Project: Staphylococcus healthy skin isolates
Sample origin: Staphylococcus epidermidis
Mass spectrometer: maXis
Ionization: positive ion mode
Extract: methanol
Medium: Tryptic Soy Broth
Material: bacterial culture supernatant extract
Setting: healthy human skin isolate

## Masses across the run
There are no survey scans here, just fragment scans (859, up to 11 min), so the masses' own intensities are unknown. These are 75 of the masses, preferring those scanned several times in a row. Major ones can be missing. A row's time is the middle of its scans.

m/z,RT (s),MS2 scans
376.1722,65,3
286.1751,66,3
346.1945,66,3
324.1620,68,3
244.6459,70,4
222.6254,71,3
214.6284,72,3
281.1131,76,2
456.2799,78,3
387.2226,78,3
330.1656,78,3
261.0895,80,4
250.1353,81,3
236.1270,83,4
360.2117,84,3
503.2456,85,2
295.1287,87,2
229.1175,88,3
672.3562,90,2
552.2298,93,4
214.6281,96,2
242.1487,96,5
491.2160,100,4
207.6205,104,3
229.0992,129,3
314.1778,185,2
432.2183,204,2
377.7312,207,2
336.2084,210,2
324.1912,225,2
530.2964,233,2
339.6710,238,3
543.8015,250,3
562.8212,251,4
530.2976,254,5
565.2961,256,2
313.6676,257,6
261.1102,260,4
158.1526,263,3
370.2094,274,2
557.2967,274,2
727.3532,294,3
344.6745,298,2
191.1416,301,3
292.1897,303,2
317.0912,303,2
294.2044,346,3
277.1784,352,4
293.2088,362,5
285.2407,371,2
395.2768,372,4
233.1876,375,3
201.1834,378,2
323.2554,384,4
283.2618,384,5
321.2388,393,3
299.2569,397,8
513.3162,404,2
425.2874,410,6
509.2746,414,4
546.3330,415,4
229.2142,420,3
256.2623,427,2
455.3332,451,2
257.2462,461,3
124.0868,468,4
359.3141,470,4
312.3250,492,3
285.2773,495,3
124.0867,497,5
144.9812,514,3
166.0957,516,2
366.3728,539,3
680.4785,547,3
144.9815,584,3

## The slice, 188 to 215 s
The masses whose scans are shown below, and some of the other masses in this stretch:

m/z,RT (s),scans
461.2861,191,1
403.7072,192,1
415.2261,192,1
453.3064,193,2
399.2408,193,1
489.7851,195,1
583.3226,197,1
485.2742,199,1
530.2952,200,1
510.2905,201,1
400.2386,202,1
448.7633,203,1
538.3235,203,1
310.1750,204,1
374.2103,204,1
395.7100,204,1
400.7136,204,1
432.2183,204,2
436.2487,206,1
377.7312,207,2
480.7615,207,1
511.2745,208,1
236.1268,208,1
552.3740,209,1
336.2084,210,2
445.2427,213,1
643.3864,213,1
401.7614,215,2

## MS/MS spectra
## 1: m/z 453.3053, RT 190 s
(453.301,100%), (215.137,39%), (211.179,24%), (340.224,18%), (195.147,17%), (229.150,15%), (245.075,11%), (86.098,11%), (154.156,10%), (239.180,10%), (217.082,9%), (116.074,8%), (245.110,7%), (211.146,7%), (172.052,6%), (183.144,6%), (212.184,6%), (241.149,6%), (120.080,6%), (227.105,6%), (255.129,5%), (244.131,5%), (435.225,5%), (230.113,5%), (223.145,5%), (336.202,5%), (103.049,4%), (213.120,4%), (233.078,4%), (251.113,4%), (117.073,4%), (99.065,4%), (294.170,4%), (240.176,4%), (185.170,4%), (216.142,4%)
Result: Best ion formula, uncertain: C23H41N4O5+. A better scan would help confirm this.
Peaks:
453.301 = precursor
294.170 = C16H24NO4+
251.113 = C11H15N4O3+
245.110 = C10H17N2O5+
241.149 = C7H21N4O5+
240.176 = C17H22N+
239.180 = C18H23+
233.078 = C13H13O4+
230.113 = C9H16N3O4+
217.082 = C8H13N2O5+
215.137 = C10H19N2O3+
213.120 = C5H17N4O5+
211.179 = C12H23N2O+
120.080 = C8H10N+
103.049 = C3H7N2O2+
86.098 = C5H12N+

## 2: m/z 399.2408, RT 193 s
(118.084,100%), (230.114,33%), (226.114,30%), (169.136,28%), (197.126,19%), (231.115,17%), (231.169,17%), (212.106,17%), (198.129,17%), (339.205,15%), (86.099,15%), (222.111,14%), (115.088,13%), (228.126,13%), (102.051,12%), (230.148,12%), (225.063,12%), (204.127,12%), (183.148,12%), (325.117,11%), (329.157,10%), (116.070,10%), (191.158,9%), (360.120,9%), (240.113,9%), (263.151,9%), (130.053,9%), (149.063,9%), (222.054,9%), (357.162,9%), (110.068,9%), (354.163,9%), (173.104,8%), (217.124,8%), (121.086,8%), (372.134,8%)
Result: Small ions: 118.084 C5H12NO2+, 116.070 C5H10NO2+, 115.088 C5H11N2O+.

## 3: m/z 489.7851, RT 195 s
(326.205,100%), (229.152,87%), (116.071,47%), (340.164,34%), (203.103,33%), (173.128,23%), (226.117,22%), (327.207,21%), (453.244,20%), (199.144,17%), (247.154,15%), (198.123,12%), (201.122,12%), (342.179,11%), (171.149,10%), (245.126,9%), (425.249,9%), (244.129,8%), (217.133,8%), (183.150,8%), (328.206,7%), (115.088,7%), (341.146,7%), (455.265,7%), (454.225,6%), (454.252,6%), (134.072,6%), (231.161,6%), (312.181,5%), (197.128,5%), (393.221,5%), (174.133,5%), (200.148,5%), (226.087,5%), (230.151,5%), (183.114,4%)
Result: Small ions: 116.071 C5H10NO2+, 115.088 C5H11N2O+.

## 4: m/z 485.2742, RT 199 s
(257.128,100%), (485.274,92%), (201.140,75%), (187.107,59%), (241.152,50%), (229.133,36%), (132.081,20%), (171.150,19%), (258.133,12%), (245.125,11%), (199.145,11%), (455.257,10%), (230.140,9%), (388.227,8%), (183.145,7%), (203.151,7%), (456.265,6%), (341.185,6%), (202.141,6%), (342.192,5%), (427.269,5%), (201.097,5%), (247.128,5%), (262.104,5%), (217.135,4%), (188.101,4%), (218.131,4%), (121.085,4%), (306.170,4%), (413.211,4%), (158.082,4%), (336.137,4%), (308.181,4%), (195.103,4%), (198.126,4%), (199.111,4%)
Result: C26H37N4O5+; most likely C26H36N4O5 as [M+H]+. No structure assigned.
Peaks:
485.274 = precursor
427.269 = C24H35N4O3+
306.170 = C17H24NO4+
257.128 = C15H17N2O2+
247.128 = C10H19N2O5+
245.125 = C9H17N4O4+
229.133 = C14H17N2O+
217.135 = C13H17N2O+
203.151 = C8H19N4O2+
201.140 = C13H17N2+
201.097 = C7H13N4O3+
199.145 = C10H19N2O2+
188.101 = C7H14N3O3+
187.107 = C8H15N2O3+
171.150 = C9H19N2O+
132.081 = C9H10N+
121.085 = C5H13O3+

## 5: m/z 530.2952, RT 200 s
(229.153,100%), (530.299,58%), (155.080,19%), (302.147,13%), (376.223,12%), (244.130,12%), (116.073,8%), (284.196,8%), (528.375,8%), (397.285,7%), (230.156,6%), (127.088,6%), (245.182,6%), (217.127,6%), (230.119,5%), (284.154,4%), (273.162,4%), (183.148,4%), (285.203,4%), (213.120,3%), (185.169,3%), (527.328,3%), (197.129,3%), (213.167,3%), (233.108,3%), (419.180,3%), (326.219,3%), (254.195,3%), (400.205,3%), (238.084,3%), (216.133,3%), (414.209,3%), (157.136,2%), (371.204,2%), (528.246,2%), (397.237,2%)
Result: C27H40N5O6+; most likely C27H39N5O6 as [M+H]+. No structure assigned. A better scan would help confirm this.
Peaks:
530.299 = precursor
284.154 = C8H22N5O6+
244.130 = C10H18N3O4+
230.119 = C14H16NO2+
229.153 = C11H21N2O3+
217.127 = C8H17N4O3+
155.080 = C7H11N2O2+
127.088 = C6H11N2O+
Possible structures for C27H39N5O6 [M+H]+ (probability):
14% CC(C)CC(NC(=O)C1CCCN1C(=O)C(Cc1ccccc1)NC(=O)C1CCCN1C(=O)CN)C(=O)O
11% CCC(C)C(NC(=O)C1CCCN1C(=O)C(Cc1ccccc1)NC(=O)C1CCCN1C(=O)CN)C(=O)O
75% none of these

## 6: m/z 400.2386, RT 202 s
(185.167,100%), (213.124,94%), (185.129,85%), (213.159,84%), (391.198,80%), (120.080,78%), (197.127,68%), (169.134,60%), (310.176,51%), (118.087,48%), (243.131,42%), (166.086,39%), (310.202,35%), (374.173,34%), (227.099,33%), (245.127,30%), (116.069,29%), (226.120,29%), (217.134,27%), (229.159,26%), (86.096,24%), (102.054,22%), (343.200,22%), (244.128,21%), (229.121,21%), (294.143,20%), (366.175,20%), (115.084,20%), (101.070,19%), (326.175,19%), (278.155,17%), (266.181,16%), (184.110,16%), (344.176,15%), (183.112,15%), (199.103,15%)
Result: Losses from the precursor: C4H8 to 344.176. Small ions: 118.087 C5H12NO2+, 116.069 C5H10NO2+, 102.054 C4H8NO2+, 101.070 C4H9N2O+, 86.096 C5H12N+.

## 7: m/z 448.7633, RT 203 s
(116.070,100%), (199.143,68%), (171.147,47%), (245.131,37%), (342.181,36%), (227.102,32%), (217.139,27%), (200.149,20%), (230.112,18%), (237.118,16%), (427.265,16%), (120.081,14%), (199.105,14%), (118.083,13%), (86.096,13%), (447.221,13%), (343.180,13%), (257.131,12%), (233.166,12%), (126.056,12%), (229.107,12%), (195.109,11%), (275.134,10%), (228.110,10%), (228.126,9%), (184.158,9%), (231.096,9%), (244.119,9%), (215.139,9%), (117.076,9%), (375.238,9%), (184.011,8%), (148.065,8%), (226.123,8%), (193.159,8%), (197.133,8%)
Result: Small ions: 116.070 C5H10NO2+, 86.096 C5H12N+.

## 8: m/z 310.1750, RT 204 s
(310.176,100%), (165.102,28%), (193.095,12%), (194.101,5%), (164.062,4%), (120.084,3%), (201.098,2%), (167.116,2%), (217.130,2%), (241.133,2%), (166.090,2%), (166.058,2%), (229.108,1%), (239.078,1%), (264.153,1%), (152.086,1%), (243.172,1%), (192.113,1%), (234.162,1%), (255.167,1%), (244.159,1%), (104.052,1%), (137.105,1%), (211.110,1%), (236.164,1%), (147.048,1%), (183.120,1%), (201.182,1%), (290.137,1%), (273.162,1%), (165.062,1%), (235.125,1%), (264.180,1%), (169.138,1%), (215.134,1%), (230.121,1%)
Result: C15H24N3O4+; most likely C15H23N3O4 as [M+H]+. No structure assigned. A better scan would help confirm this.
Peaks:
310.176 = precursor
255.167 = C13H23N2O3+
243.172 = C12H23N2O3+
234.162 = C13H20N3O+
193.095 = C10H13N2O2+
192.113 = C10H14N3O+
167.116 = C9H15N2O+
165.102 = C9H13N2O+

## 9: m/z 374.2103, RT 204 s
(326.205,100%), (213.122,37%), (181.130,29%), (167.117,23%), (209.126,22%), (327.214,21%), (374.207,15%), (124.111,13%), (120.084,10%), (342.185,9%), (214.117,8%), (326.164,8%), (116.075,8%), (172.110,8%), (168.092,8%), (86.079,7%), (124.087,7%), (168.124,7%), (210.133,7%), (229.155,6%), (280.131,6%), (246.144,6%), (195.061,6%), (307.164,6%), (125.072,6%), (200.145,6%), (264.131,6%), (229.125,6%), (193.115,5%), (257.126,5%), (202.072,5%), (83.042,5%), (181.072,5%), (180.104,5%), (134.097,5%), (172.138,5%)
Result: Formula candidates: C17H32N3O4S+ 0.28. Losses from the precursor: CH4S to 326.205.

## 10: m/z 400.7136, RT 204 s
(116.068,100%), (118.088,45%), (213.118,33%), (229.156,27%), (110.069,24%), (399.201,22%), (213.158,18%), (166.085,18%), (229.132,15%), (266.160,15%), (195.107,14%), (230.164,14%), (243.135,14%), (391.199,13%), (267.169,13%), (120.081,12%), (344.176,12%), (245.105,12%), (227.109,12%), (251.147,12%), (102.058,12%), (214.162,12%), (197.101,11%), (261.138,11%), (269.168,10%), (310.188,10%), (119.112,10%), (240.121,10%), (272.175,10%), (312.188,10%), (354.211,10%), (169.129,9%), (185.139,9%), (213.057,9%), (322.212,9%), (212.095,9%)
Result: Small ions: 118.088 C5H12NO2+.

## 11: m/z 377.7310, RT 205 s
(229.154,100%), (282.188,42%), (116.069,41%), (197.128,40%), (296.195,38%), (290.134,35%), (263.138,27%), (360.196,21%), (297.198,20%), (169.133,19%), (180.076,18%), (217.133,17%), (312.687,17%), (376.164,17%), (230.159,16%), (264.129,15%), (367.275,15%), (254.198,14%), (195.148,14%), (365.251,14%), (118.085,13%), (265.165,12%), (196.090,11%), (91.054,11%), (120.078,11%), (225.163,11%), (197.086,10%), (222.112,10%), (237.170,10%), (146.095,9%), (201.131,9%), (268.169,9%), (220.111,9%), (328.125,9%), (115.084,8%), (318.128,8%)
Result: Small ions: 118.085 C5H12NO2+, 116.069 C5H10NO2+.

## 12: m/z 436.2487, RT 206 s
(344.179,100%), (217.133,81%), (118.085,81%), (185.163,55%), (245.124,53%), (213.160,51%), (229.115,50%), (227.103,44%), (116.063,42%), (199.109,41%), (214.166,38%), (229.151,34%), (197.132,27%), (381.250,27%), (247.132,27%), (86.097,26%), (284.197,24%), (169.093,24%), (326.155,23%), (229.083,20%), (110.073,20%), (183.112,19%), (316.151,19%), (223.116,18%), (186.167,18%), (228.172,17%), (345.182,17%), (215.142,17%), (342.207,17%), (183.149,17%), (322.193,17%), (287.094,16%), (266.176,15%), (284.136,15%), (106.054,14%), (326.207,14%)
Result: Small ions: 118.085 C5H12NO2+, 86.097 C5H12N+.

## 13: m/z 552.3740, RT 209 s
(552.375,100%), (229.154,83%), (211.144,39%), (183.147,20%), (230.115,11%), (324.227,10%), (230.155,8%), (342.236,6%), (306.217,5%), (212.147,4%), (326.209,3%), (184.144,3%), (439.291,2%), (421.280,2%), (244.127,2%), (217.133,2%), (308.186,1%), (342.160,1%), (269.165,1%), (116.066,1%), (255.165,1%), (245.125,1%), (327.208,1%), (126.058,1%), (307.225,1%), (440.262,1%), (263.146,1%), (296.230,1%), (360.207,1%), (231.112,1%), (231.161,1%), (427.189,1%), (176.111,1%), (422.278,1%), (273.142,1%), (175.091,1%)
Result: C28H50N5O6+; most likely C28H49N5O6 as [M+H]+. No structure assigned.
Peaks:
552.375 = precursor
229.154 = C11H21N2O3+
211.144 = C11H19N2O2+
Possible structures for C28H49N5O6 [M+H]+ (probability):
11% CC(C)CC(N)C(=O)N1CCCC1C(=O)NC(CC(C)C)C(=O)N1CCCC1C(=O)NC(CC(C)C)C(=O)O
4% CCC(C)C(N)C(=O)N1CCCC1C(=O)NC(C(=O)N1CCCC1C(=O)NC(C(=O)O)C(C)CC)C(C)CC (in silico)
85% none of these

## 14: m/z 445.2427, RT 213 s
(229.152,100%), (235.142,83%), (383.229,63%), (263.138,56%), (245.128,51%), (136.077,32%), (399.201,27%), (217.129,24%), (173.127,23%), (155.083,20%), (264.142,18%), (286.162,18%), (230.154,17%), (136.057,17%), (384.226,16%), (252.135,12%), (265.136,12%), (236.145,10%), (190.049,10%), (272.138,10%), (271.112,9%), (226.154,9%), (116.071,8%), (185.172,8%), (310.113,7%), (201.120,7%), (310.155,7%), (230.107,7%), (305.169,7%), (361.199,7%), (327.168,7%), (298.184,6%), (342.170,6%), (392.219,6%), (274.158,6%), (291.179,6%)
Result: Losses from the precursor: C2H6O to 399.201. Small ions: 116.071 C5H10NO2+.

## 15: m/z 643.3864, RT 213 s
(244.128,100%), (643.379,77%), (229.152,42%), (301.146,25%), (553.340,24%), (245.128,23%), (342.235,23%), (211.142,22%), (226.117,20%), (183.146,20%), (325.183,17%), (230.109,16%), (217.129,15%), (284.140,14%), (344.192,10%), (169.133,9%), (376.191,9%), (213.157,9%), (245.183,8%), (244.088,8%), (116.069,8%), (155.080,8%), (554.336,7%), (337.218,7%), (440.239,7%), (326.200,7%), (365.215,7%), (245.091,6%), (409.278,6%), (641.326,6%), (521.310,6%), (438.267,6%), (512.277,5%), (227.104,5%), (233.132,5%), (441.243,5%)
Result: Best ion formula, uncertain: C33H51N6O7+. A better scan would help confirm this.
Peaks:
643.379 = precursor
554.336 = C30H44N5O5+
512.277 = C28H38N3O6+
376.191 = C24H26NO3+
245.183 = C12H25N2O3+
245.128 = C14H17N2O2+
245.091 = C13H13N2O3+
244.128 = C10H18N3O4+
233.132 = C18H17+
229.152 = C11H21N2O3+
217.129 = C8H17N4O3+
169.133 = C9H17N2O+

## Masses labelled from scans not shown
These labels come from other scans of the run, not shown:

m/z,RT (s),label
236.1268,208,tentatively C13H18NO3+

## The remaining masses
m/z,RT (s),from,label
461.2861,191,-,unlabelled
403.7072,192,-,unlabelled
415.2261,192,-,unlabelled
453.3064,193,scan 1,tentatively C23H41N4O5+
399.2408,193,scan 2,unlabelled
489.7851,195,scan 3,unlabelled
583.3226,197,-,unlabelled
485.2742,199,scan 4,probably C26H36N4O5 [M+H]+
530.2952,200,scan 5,probably C27H39N5O6 [M+H]+
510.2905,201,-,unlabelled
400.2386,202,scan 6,unlabelled
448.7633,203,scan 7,unlabelled
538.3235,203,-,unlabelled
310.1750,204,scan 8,probably C15H23N3O4 [M+H]+
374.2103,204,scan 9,unlabelled
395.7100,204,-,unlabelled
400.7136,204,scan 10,unlabelled
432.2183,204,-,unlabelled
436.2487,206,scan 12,unlabelled
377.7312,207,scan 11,unlabelled
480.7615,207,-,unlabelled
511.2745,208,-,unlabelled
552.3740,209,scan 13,probably C28H49N5O6 [M+H]+
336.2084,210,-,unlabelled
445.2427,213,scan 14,unlabelled
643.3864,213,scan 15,tentatively C33H51N6O7+
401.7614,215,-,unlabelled